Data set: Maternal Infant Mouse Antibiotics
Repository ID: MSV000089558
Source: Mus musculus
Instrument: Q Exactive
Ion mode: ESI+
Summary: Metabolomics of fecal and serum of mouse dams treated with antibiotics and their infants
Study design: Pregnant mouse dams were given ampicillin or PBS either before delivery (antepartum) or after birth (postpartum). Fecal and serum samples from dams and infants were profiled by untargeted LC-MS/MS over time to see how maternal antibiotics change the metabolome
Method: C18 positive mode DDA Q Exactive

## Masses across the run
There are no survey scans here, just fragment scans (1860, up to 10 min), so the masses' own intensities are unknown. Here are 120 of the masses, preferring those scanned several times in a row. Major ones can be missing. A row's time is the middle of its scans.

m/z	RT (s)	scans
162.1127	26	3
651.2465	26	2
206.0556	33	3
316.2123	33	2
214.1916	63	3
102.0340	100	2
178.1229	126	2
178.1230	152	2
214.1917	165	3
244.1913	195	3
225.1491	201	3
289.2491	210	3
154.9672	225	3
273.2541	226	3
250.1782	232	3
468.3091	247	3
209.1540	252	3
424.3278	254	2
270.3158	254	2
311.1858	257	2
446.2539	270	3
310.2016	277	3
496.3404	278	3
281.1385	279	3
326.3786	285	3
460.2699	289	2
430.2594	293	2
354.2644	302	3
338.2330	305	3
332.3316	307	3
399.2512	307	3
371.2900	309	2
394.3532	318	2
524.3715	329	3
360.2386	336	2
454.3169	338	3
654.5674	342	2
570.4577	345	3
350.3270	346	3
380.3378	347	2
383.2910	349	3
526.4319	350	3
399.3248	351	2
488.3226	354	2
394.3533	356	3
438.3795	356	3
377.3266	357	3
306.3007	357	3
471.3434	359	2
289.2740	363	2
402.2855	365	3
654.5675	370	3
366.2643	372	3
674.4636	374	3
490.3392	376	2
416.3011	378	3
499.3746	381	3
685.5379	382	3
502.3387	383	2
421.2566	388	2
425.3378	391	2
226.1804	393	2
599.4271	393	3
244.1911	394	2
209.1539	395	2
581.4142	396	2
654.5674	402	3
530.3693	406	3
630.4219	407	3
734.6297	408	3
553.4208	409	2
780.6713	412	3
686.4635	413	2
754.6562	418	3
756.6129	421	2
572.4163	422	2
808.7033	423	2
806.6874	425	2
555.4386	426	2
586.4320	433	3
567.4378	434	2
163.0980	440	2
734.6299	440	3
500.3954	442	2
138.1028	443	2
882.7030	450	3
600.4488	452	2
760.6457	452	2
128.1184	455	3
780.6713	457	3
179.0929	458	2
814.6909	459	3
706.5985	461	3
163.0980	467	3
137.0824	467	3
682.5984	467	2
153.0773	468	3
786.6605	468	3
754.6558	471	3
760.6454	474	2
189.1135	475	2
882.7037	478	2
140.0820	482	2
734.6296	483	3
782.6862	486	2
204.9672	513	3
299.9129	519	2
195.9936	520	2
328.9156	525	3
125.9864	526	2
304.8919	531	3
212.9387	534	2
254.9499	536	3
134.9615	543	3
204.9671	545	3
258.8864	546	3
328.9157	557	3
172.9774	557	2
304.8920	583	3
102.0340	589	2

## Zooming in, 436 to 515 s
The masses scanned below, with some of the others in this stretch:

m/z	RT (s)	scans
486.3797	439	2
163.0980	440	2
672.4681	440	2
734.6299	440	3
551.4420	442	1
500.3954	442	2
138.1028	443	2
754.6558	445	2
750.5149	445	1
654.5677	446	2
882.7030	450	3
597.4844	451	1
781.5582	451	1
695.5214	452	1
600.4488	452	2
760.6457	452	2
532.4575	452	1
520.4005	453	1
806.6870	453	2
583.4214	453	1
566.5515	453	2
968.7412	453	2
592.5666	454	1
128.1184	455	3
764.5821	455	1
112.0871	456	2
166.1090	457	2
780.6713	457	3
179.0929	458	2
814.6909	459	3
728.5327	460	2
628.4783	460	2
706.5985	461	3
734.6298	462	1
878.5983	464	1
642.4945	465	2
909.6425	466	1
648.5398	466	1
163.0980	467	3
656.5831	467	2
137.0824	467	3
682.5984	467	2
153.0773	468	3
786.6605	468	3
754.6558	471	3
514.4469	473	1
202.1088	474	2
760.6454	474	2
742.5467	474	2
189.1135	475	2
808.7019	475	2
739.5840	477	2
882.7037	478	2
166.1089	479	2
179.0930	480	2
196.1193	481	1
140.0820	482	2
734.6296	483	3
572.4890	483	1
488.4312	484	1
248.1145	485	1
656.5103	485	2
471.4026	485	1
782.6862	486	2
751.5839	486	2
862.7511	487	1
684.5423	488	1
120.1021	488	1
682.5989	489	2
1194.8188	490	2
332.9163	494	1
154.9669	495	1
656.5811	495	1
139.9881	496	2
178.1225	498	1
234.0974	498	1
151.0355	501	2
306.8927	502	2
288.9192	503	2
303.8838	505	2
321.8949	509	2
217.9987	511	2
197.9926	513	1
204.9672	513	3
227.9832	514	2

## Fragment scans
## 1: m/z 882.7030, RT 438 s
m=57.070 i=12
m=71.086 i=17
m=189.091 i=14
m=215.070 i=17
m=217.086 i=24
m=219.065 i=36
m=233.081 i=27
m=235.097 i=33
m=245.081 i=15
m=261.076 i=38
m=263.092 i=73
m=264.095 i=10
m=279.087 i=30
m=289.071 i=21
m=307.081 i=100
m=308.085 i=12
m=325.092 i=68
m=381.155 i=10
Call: Low-mass fragments fit 71.086 C5H11+, 57.070 C4H9+. No formula scored well. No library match.

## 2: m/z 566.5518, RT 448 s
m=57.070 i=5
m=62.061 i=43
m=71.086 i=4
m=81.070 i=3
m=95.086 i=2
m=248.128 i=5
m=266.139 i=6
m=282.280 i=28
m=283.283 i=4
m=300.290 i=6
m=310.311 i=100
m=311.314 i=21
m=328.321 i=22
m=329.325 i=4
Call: C36H72NO3+; most likely C36H71NO3 as [M+H]+. No structure assigned. This scan alone may not settle the call. Estimated probability 0.92.
Annotated peaks:
m/z 57.070 C4H9+
m/z 62.061 C2H8NO+
m/z 282.280 C18H36NO+
m/z 300.290 C18H38NO2+
m/z 310.311 C20H40NO+
m/z 328.321 C20H42NO2+

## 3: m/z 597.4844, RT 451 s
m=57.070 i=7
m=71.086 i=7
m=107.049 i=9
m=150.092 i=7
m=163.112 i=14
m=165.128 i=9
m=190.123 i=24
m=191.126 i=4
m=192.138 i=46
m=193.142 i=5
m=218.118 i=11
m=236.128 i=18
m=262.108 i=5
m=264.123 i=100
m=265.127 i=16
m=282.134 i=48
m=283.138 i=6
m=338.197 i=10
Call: Formula candidates: C34H65N2O6+, score 0.89. If C34H65N2O6+: assigned product ions: 282.134 C14H20NO5+, 264.123 C14H18NO4+, 262.108 C14H16NO4+, 236.128 C13H18NO3+, 218.118 C13H16NO2+, 192.138 C12H18NO+, 190.123 C12H16NO+, 165.128 C11H17O+, 163.112 C11H15O+, 150.092 C9H12NO+, 107.049 C7H7O+, 71.086 C5H11+, 57.070 C4H9+. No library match.

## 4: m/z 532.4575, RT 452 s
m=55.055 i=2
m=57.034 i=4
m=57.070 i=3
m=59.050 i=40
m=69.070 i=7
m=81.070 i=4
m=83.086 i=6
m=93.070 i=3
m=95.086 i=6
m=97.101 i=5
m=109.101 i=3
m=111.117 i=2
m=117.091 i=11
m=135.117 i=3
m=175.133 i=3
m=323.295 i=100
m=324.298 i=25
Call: C30H62NO6+; most likely C30H58O6 as [M+NH4]+. No structure assigned. Much of the strong signal is not assigned to this ion.

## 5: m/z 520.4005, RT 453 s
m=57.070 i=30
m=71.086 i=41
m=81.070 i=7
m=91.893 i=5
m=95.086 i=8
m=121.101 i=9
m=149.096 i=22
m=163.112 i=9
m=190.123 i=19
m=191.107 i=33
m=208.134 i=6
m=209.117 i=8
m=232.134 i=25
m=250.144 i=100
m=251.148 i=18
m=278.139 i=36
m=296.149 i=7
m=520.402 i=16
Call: Tentative composition C31H54NO5+. Estimated probability 0.53.
Annotated peaks:
m/z 57.070 C4H9+
m/z 71.086 C5H11+
m/z 81.070 C6H9+
m/z 95.086 C7H11+
m/z 121.101 C9H13+
m/z 149.096 C10H13O+
m/z 163.112 C11H15O+
m/z 190.123 C12H16NO+
m/z 191.107 C12H15O2+
m/z 208.134 C12H18NO2+
m/z 209.117 C12H17O3+
m/z 232.134 C14H18NO2+
m/z 250.144 C14H20NO3+
m/z 278.139 C15H20NO4+
m/z 296.149 C15H22NO5+
m/z 520.402 precursor

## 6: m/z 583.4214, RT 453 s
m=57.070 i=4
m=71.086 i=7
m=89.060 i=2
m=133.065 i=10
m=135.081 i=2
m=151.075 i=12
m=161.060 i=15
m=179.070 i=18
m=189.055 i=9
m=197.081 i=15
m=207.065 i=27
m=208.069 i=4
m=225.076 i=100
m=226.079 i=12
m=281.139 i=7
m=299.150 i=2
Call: Tentative composition C33H59O8+. Another ion of the same compound would help confirm this. Estimated probability 0.75.
Annotated peaks:
m/z 57.070 C4H9+
m/z 71.086 C5H11+
m/z 133.065 C9H9O+
m/z 151.075 C9H11O2+
m/z 161.060 C10H9O2+
m/z 179.070 C10H11O3+
m/z 189.055 C11H9O3+
m/z 197.081 C10H13O4+
m/z 207.065 C11H11O4+
m/z 225.076 C11H13O5+
m/z 281.139 C15H21O5+

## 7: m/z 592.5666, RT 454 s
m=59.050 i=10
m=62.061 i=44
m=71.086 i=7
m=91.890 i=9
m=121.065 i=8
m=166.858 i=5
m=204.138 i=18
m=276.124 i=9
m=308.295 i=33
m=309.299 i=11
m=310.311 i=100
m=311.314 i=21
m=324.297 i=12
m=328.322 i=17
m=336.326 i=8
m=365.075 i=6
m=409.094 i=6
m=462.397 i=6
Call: Tentative composition C38H74NO3+. Estimated probability 0.74.
Annotated peaks:
m/z 59.050 C3H7O+
m/z 62.061 C2H8NO+
m/z 71.086 C5H11+
m/z 121.065 C8H9O+
m/z 204.138 C13H18NO+
m/z 308.295 C20H38NO+
m/z 310.311 C20H40NO+
m/z 328.322 C20H42NO2+
m/z 336.326 C22H42NO+

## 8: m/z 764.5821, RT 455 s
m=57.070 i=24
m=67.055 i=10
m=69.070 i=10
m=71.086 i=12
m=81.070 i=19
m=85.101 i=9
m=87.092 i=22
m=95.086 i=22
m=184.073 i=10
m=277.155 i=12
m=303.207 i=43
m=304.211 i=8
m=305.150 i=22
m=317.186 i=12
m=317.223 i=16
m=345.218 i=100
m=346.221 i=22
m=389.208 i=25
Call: Low-mass fragments fit 95.086 C7H11+, 87.092 C4H11N2+, 85.101 C6H13+, 81.070 C6H9+, 71.086 C5H11+, 69.070 C5H9+, 67.055 C5H7+. No formula scored well. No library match.

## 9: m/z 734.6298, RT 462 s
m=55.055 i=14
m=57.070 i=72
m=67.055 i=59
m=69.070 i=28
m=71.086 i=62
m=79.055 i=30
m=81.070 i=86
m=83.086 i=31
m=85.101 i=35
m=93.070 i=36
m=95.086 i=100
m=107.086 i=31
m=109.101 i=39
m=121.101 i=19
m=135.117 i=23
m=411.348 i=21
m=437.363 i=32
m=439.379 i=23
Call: triacylglycerol; TG 42:3; C45H80O6; [M+NH4]+.
Annotated peaks:
m/z 55.055 C4H7+
m/z 57.070 C4H9+
m/z 67.055 C5H7+
m/z 69.070 C5H9+
m/z 71.086 C5H11+
m/z 79.055 C6H7+
m/z 81.070 C6H9+
m/z 83.086 C6H11+
m/z 85.101 C6H13+
m/z 93.070 C7H9+
m/z 95.086 C7H11+
m/z 107.086 C8H11+
m/z 109.101 C8H13+
m/z 121.101 C9H13+
m/z 135.117 C10H15+
m/z 411.348 C25H47O4+
m/z 437.363 C27H49O4+
m/z 439.379 C27H51O4+

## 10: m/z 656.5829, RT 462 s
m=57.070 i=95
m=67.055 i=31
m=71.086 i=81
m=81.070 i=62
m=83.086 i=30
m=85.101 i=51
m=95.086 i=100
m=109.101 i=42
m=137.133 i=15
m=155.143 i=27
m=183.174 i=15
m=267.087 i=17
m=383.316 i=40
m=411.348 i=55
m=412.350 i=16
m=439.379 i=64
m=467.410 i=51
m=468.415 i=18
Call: [M+NH4]+ of TG 36:0, C39H74O6 (rule-based lipid annotation).
Annotated peaks:
m/z 57.070 C4H9+
m/z 67.055 C5H7+
m/z 71.086 C5H11+
m/z 81.070 C6H9+
m/z 83.086 C6H11+
m/z 85.101 C6H13+
m/z 95.086 C7H11+
m/z 109.101 C8H13+
m/z 137.133 C10H17+
m/z 155.143 C10H19O+
m/z 183.174 C12H23O+
m/z 383.316 C23H43O4+
m/z 411.348 C25H47O4+
m/z 439.379 C27H51O4+
m/z 467.410 C29H55O4+

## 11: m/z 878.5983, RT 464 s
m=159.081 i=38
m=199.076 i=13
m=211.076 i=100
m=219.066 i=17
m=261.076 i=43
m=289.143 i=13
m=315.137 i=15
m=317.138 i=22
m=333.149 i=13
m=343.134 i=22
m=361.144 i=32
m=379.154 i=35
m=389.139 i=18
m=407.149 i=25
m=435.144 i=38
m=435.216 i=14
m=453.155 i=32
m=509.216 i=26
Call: No formula scored well. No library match.

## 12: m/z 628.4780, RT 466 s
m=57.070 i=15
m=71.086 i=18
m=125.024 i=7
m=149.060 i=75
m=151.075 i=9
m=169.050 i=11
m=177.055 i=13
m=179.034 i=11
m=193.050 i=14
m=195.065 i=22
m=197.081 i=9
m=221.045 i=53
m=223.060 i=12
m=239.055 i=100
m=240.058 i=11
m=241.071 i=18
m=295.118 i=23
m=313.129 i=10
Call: Tentative composition C35H66NO8+. Estimated probability 0.64.
Annotated peaks:
m/z 57.070 C4H9+
m/z 71.086 C5H11+
m/z 125.024 C6H5O3+
m/z 149.060 C9H9O2+
m/z 151.075 C9H11O2+
m/z 169.050 C8H9O4+
m/z 177.055 C10H9O3+
m/z 179.034 C9H7O4+
m/z 193.050 C10H9O4+
m/z 195.065 C10H11O4+
m/z 197.081 C10H13O4+
m/z 221.045 C11H9O5+
m/z 223.060 C11H11O5+
m/z 239.055 C11H11O6+
m/z 241.071 C11H13O6+
m/z 295.118 C15H19O6+
m/z 313.129 C15H21O7+

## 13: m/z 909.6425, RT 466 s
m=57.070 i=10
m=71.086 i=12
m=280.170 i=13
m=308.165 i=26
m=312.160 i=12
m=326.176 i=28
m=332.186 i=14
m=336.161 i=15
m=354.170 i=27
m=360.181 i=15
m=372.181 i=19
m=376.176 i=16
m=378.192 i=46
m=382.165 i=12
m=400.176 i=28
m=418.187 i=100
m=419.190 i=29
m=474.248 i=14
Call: Low-mass fragments fit 71.086 C5H11+. No formula scored well. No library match.

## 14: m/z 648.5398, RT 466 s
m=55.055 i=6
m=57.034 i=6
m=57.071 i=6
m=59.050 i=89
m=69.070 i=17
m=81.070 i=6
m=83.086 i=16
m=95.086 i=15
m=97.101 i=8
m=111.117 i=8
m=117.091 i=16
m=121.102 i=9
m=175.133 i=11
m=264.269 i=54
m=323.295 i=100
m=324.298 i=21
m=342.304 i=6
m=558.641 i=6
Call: Formula candidates: C40H74NO3S+, score 0.64. Top candidate: [M+H]+ of C40H73NO3S. If C40H74NO3S+: fragment formulas: 323.295 C21H39O2+, 264.269 C18H34N+, 175.133 C9H19O3+, 121.102 C9H13+, 117.091 C6H13O2+, 111.117 C8H15+, 97.101 C7H13+, 95.086 C7H11+, 83.086 C6H11+, 81.070 C6H9+, 69.070 C5H9+, 59.050 C3H7O+, 57.071 C4H9+, 57.034 C3H5O+, 55.055 C4H7+. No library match.

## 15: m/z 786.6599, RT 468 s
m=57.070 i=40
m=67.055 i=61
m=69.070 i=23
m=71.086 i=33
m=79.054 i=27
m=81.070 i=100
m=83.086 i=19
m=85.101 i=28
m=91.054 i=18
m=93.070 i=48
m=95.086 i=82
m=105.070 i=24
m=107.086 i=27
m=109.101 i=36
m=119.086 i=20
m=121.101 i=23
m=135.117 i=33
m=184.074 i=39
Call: Low-mass fragments fit 135.117 C10H15+, 121.101 C9H13+, 119.086 C9H11+, 109.101 C8H13+, 107.086 C8H11+, 105.070 C8H9+, 95.086 C7H11+, 93.070 C7H9+, 91.054 C7H7+, 85.101 C6H13+, 83.086 C6H11+, 81.070 C6H9+, 79.054 C6H7+, 71.086 C5H11+, 69.070 C5H9+, 67.055 C5H7+, 57.070 C4H9+. Possible markers: 91.054 (benzyl or tropylium). No formula scored well. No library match.

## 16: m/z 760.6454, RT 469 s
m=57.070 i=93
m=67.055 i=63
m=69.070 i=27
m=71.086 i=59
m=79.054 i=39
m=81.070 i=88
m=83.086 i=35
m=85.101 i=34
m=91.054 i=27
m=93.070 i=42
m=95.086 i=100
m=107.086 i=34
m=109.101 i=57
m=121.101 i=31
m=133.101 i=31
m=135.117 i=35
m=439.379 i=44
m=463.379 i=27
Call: Tentative composition C47H86NO6+.
Annotated peaks:
m/z 57.070 C4H9+
m/z 67.055 C5H7+
m/z 69.070 C5H9+
m/z 71.086 C5H11+
m/z 79.054 C6H7+
m/z 81.070 C6H9+
m/z 83.086 C6H11+
m/z 85.101 C6H13+
m/z 91.054 C7H7+
m/z 93.070 C7H9+
m/z 95.086 C7H11+
m/z 107.086 C8H11+
m/z 109.101 C8H13+
m/z 121.101 C9H13+
m/z 133.101 C10H13+
m/z 135.117 C10H15+
m/z 439.379 C27H51O4+
m/z 463.379 C29H51O4+

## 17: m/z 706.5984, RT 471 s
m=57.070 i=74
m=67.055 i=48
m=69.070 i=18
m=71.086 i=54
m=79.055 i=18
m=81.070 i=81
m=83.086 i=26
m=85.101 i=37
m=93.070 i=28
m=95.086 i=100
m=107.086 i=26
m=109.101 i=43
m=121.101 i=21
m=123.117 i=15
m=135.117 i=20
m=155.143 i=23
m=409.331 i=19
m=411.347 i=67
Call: Lipid: TG 40:3 (C43H76O6, [M+NH4]+).
Annotated peaks:
m/z 57.070 C4H9+
m/z 67.055 C5H7+
m/z 69.070 C5H9+
m/z 71.086 C5H11+
m/z 79.055 C6H7+
m/z 81.070 C6H9+
m/z 83.086 C6H11+
m/z 85.101 C6H13+
m/z 93.070 C7H9+
m/z 95.086 C7H11+
m/z 107.086 C8H11+
m/z 109.101 C8H13+
m/z 121.101 C9H13+
m/z 123.117 C9H15+
m/z 135.117 C10H15+
m/z 155.143 C10H19O+
m/z 409.331 C25H45O4+
m/z 411.347 C25H47O4+

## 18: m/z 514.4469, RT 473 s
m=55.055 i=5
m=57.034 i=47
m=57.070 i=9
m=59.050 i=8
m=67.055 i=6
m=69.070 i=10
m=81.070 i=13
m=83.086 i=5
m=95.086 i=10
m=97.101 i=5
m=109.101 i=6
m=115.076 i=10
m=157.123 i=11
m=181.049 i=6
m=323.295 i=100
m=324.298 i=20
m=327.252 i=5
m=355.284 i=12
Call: Formula candidates: C30H60NO5+, score 0.90. If C30H60NO5+: fragments: 355.284 C21H39O4+, 323.295 C21H39O2+, 157.123 C9H17O2+, 115.076 C6H11O2+, 109.101 C8H13+, 97.101 C7H13+, 95.086 C7H11+, 83.086 C6H11+, 81.070 C6H9+, 69.070 C5H9+, 67.055 C5H7+, 59.050 C3H7O+, 57.070 C4H9+, 57.034 C3H5O+, 55.055 C4H7+. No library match.

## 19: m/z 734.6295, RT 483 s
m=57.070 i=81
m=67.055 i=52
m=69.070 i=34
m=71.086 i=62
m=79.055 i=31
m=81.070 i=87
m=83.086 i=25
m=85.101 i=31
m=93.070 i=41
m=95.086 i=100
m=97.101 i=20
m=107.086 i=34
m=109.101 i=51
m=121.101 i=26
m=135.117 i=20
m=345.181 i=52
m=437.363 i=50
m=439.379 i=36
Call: triacylglycerol; TG 42:3; C45H80O6; [M+NH4]+.
Annotated peaks:
m/z 57.070 C4H9+
m/z 67.055 C5H7+
m/z 69.070 C5H9+
m/z 71.086 C5H11+
m/z 79.055 C6H7+
m/z 81.070 C6H9+
m/z 83.086 C6H11+
m/z 85.101 C6H13+
m/z 93.070 C7H9+
m/z 95.086 C7H11+
m/z 97.101 C7H13+
m/z 107.086 C8H11+
m/z 109.101 C8H13+
m/z 121.101 C9H13+
m/z 135.117 C10H15+
m/z 437.363 C27H49O4+
m/z 439.379 C27H51O4+

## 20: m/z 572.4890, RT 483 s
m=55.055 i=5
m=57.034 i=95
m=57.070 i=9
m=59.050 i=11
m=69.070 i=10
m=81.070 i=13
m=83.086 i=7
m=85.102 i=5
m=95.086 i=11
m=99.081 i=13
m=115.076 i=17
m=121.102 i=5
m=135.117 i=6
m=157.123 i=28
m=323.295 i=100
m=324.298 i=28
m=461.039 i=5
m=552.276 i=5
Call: Tentative composition C33H66NO6+. Estimated probability 0.70.
Annotated peaks:
m/z 55.055 C4H7+
m/z 57.034 C3H5O+
m/z 57.070 C4H9+
m/z 59.050 C3H7O+
m/z 69.070 C5H9+
m/z 81.070 C6H9+
m/z 83.086 C6H11+
m/z 85.102 C6H13+
m/z 95.086 C7H11+
m/z 99.081 C6H11O+
m/z 115.076 C6H11O2+
m/z 121.102 C9H13+
m/z 135.117 C10H15+
m/z 157.123 C9H17O2+
m/z 323.295 C21H39O2+

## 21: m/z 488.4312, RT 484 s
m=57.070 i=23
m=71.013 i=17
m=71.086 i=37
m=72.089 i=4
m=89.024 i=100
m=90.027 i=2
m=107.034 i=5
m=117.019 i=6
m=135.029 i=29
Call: C28H58NO5+; most likely C28H54O5 as [M+NH4]+. No structure assigned. Estimated probability 0.96.
Annotated peaks:
m/z 57.070 C4H9+
m/z 71.013 C3H3O2+
m/z 71.086 C5H11+
m/z 89.024 C3H5O3+
m/z 107.034 C3H7O4+
m/z 117.019 C4H5O4+
m/z 135.029 C4H7O5+

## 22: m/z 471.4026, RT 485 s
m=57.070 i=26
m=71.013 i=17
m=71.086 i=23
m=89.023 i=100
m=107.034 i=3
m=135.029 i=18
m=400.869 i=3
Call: Low-mass fragments fit 89.023 C3H5O3+, 71.086 C5H11+, 71.013 C3H3O2+, 57.070 C4H9+. No formula scored well. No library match.

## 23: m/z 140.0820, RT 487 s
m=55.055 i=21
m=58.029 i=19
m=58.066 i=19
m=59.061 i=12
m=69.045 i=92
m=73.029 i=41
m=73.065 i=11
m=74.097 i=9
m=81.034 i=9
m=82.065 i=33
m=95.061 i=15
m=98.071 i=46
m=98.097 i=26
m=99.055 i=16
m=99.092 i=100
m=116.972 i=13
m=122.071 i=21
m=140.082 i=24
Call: C6H10N3O+; most likely C6H9N3O as [M+H]+. No structure assigned. Estimated probability 0.74.
Annotated peaks:
m/z 55.055 C4H7+ (loss of C2H3N3O)
m/z 58.029 C2H4NO+ (loss of C4H6N2)
m/z 58.066 C3H8N+ (loss of C3H2N2O)
m/z 59.061 C2H7N2+ (loss of C4H3NO)
m/z 69.045 C3H5N2+ (loss of C3H5NO)
m/z 73.065 C4H9O+ (loss of C2HN3)
m/z 81.034 C5H5O+ (loss of CH5N3)
m/z 82.065 C5H8N+ (loss of CH2N2O)
m/z 95.061 C5H7N2+ (loss of CH3NO)
m/z 98.071 C4H8N3+ (loss of C2H2O)
m/z 99.055 C4H7N2O+ (loss of C2H3N)
m/z 122.071 C6H8N3+ (loss of H2O)
m/z 140.082 precursor

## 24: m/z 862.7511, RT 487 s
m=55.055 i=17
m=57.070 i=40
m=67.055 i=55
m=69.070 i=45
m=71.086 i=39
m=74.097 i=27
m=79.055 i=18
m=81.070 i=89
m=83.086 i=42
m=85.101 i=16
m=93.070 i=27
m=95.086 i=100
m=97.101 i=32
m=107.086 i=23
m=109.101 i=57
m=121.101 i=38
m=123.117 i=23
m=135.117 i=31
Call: The ion is C53H100NO7+. Estimated probability 0.93. Class: Glycerolipids.
Annotated peaks:
m/z 55.055 C4H7+
m/z 57.070 C4H9+
m/z 67.055 C5H7+
m/z 69.070 C5H9+
m/z 71.086 C5H11+
m/z 79.055 C6H7+
m/z 81.070 C6H9+
m/z 83.086 C6H11+
m/z 85.101 C6H13+
m/z 93.070 C7H9+
m/z 95.086 C7H11+
m/z 97.101 C7H13+
m/z 107.086 C8H11+
m/z 109.101 C8H13+
m/z 121.101 C9H13+
m/z 123.117 C9H15+
m/z 135.117 C10H15+

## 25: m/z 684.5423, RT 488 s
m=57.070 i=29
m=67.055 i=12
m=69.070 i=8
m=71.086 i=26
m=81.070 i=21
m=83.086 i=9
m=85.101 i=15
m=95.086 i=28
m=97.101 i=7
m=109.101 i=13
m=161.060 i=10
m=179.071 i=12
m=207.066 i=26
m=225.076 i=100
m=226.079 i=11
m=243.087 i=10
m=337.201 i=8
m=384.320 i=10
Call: C39H74NO8+; most likely C39H70O8 as [M+NH4]+. No structure assigned. Estimated probability 0.88.
Annotated peaks:
m/z 57.070 C4H9+
m/z 67.055 C5H7+
m/z 69.070 C5H9+
m/z 71.086 C5H11+
m/z 81.070 C6H9+
m/z 83.086 C6H11+
m/z 85.101 C6H13+
m/z 95.086 C7H11+
m/z 97.101 C7H13+
m/z 109.101 C8H13+
m/z 161.060 C10H9O2+
m/z 179.071 C10H11O3+
m/z 207.066 C11H11O4+
m/z 225.076 C11H13O5+
m/z 243.087 C11H15O6+
m/z 337.201 C19H29O5+

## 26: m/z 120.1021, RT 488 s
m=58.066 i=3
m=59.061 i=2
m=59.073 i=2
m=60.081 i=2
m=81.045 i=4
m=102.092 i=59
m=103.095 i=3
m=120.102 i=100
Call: The ion is C5H14NO2+. Estimated probability 1.00.
Candidates for C5H13NO2 [M+H]+, with the chance of each:
0.47 1-hydroxy-2-(trimethylazaniumyl)ethanolate, C[N+](C)(C)CC([O-])O
0.53 none of these
Annotated peaks:
m/z 58.066 C3H8N+ (loss of C2H6O2)
m/z 102.092 C5H12NO+ (loss of H2O)
m/z 120.102 precursor

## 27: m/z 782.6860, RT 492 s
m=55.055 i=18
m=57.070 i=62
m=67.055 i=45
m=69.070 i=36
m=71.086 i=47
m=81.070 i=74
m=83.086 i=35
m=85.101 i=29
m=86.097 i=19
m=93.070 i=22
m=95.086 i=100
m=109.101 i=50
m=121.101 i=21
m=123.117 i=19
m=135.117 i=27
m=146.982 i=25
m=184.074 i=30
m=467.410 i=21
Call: Low-mass fragments fit 135.117 C10H15+, 123.117 C9H15+, 121.101 C9H13+, 109.101 C8H13+, 95.086 C7H11+, 93.070 C7H9+, 86.097 C5H12N+, 85.101 C6H13+, 83.086 C6H11+, 81.070 C6H9+, 71.086 C5H11+, 69.070 C5H9+, 67.055 C5H7+. No formula scored well. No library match.

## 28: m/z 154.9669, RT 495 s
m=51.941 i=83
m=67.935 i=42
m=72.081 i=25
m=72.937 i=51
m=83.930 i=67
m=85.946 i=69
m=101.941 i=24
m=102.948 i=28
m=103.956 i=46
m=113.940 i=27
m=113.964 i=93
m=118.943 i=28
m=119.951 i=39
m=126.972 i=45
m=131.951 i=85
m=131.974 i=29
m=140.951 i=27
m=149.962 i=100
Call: Likely inorganic or metal-containing ion. Estimated probability 0.80.

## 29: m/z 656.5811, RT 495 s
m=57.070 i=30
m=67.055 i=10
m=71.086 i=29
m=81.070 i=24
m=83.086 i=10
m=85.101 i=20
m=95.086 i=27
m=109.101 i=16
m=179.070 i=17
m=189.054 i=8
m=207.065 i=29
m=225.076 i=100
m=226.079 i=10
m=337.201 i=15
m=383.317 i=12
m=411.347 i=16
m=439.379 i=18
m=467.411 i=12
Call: The ion is C39H78NO6+. Estimated probability 1.00. Class: Glycerolipids.
Annotated peaks:
m/z 57.070 C4H9+
m/z 67.055 C5H7+
m/z 71.086 C5H11+
m/z 81.070 C6H9+
m/z 83.086 C6H11+
m/z 85.101 C6H13+
m/z 95.086 C7H11+
m/z 109.101 C8H13+
m/z 179.070 C10H11O3+
m/z 383.317 C23H43O4+
m/z 411.347 C25H47O4+
m/z 439.379 C27H51O4+
m/z 467.411 C29H55O4+

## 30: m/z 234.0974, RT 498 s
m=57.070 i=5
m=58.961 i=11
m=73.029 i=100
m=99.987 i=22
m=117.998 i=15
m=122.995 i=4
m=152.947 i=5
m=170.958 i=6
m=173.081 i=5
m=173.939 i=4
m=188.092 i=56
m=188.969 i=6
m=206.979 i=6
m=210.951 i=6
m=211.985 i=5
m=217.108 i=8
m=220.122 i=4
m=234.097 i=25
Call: Tentative composition C9H16NO6+. Estimated probability 0.75.
Annotated peaks:
m/z 57.070 C4H9+
m/z 73.029 C3H5O2+
m/z 173.081 C8H13O4+ (loss of CH3NO2)
m/z 188.092 C8H14NO4+ (loss of CH2O2)
m/z 234.097 precursor

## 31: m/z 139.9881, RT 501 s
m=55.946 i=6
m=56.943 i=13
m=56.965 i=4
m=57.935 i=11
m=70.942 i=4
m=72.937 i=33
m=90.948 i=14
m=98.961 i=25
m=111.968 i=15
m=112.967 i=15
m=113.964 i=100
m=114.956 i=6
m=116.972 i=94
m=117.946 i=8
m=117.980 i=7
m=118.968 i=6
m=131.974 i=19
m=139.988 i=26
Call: Likely inorganic or metal-containing ion. Estimated probability 0.80.

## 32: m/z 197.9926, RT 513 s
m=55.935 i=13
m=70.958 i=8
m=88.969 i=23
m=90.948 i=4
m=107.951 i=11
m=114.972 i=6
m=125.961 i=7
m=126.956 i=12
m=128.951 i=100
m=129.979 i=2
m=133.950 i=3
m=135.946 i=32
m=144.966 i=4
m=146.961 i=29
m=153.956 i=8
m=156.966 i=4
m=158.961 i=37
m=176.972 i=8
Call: Likely inorganic or metal-containing ion. Estimated probability 0.80.

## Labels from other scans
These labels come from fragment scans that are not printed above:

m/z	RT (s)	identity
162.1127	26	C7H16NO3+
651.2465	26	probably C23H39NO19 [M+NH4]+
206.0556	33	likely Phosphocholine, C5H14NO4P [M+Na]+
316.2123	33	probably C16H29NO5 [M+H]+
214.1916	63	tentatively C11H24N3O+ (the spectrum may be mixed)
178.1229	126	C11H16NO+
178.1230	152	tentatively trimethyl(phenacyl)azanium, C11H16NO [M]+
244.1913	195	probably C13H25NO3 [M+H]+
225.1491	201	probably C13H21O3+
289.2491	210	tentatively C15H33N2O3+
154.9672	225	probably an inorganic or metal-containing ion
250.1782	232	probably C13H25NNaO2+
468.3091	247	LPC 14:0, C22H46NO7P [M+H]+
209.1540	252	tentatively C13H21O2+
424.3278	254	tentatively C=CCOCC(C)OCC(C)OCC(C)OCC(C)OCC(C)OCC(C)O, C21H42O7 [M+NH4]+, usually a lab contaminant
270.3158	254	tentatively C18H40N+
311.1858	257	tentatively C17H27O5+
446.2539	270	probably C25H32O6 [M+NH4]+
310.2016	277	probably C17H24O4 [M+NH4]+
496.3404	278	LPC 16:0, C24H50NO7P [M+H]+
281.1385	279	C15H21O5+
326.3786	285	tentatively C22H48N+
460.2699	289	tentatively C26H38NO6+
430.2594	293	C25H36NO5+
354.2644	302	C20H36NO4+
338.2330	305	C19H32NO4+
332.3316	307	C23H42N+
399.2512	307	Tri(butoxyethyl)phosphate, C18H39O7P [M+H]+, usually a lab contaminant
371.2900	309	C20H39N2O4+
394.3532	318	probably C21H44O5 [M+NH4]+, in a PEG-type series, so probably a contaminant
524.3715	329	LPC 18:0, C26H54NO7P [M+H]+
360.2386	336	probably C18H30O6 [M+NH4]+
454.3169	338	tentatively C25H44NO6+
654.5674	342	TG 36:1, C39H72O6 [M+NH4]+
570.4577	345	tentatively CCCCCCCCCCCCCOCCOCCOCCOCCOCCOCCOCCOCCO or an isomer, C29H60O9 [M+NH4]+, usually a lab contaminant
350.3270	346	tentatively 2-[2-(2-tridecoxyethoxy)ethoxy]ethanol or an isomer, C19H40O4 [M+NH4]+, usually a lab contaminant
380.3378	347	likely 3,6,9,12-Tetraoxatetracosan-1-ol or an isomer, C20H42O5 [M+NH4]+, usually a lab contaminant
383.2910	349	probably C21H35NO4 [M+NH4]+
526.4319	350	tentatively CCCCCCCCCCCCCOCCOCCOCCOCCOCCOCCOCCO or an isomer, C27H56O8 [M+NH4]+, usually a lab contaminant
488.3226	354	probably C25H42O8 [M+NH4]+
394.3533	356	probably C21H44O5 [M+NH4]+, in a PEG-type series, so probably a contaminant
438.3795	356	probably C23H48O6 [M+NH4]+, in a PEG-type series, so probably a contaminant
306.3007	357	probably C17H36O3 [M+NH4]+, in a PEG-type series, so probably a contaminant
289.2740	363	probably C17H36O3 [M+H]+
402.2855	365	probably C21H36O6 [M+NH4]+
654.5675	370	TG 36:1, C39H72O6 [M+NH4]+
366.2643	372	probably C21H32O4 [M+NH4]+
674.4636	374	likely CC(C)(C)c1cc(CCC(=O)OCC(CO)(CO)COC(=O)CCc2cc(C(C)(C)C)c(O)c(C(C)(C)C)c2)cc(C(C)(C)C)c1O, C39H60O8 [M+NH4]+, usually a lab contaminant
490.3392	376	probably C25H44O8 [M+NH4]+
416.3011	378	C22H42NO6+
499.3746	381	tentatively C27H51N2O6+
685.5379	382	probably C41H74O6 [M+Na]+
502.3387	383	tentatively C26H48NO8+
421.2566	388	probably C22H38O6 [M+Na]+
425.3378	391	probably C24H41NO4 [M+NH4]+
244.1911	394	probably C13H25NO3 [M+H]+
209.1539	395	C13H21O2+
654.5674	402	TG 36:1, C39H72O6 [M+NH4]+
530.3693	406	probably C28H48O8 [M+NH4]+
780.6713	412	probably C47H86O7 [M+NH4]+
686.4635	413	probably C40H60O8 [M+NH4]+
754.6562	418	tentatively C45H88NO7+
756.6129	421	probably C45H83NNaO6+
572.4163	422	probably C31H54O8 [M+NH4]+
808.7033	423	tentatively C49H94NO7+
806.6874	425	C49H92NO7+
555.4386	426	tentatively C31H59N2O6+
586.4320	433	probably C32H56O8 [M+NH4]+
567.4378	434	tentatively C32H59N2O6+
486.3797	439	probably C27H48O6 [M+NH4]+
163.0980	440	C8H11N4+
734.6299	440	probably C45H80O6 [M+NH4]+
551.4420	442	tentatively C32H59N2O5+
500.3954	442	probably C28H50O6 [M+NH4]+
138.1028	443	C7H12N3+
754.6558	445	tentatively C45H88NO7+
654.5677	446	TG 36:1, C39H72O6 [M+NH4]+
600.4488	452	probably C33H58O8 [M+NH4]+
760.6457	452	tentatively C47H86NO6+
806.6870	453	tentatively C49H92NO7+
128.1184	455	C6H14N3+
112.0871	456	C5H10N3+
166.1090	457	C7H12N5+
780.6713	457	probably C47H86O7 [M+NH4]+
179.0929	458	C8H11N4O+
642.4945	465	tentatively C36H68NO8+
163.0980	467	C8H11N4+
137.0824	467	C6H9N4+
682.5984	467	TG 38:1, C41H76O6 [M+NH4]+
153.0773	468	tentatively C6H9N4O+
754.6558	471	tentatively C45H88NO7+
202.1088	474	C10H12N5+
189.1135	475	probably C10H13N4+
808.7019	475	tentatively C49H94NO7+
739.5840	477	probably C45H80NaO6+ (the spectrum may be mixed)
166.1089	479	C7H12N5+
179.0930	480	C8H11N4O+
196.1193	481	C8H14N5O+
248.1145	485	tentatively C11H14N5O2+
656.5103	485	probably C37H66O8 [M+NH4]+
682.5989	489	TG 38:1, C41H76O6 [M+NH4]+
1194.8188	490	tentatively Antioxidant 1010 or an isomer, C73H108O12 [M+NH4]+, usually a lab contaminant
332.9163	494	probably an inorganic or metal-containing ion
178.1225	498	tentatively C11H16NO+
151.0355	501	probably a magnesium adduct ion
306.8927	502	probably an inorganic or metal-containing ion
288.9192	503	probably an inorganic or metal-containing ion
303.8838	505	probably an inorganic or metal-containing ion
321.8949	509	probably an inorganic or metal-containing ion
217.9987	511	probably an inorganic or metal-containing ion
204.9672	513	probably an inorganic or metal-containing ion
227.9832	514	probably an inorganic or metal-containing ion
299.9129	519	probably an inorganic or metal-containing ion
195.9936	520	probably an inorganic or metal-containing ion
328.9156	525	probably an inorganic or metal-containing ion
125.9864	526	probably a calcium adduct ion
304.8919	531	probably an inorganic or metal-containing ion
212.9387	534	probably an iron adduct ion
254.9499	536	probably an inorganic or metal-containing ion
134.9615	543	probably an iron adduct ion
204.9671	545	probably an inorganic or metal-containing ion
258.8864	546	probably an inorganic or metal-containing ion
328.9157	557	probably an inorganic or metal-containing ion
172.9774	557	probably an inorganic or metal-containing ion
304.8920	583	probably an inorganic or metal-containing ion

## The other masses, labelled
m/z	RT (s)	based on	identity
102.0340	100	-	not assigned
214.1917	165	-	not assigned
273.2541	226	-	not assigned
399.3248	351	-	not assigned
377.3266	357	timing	probably [M+H]+ of the molecule that gives 394.3533 (C21H44O5), in a PEG-type series, so probably a contaminant
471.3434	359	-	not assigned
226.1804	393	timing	probably [M+H-H2O]+ of the molecule that gives 244.1911 (C13H25NO3)
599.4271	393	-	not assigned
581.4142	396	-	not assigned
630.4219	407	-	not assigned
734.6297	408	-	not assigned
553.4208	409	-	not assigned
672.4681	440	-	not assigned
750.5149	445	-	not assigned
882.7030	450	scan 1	not assigned
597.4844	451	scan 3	not assigned
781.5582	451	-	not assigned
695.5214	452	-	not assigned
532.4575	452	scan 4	probably C30H58O6 [M+NH4]+ (the spectrum may be mixed)
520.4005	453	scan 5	tentatively C31H54NO5+
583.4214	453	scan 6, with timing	probably [M+H]+ of the molecule that gives 600.4488 (C33H58O8)
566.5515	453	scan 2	probably C36H71NO3 [M+H]+
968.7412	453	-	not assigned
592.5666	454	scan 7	tentatively C38H74NO3+
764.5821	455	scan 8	not assigned
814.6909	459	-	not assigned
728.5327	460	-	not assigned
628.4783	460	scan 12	tentatively C35H66NO8+
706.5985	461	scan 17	TG 40:3, C43H76O6 [M+NH4]+
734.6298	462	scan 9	TG 42:3, C45H80O6 [M+NH4]+
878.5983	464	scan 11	not assigned
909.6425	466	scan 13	not assigned
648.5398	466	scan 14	not assigned
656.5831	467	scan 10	TG 36:0, C39H74O6 [M+NH4]+
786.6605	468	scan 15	not assigned
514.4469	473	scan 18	not assigned
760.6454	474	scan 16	tentatively C47H86NO6+
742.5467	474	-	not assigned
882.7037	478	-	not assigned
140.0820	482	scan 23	probably C6H9N3O [M+H]+
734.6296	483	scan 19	TG 42:3, C45H80O6 [M+NH4]+
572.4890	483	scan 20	tentatively C33H66NO6+
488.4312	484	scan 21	probably C28H54O5 [M+NH4]+
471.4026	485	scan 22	not assigned
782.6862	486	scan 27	not assigned
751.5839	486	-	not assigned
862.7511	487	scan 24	C53H100NO7+
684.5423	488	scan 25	probably C39H70O8 [M+NH4]+
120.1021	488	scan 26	C5H14NO2+
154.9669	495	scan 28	probably an inorganic or metal-containing ion
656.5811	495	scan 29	C39H78NO6+
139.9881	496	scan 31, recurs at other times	probably an inorganic or metal-containing ion (perhaps background, or a peak's tail)
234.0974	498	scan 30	tentatively C9H16NO6+
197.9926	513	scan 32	probably an inorganic or metal-containing ion
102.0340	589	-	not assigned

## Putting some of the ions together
- At 356 s, 2 masses probably come from one molecule, C21H44O5, in a PEG-type series, so probably a contaminant: 394.3533 [M+NH4]+ and 377.3266 [M+H]+.
- At 394 s, 2 masses probably come from one molecule, C13H25NO3: 244.1911 [M+H]+ and 226.1804 [M+H-H2O]+.
- At 452 s, 2 masses probably come from one molecule, C33H58O8: 600.4488 [M+NH4]+ and 583.4214 [M+H]+.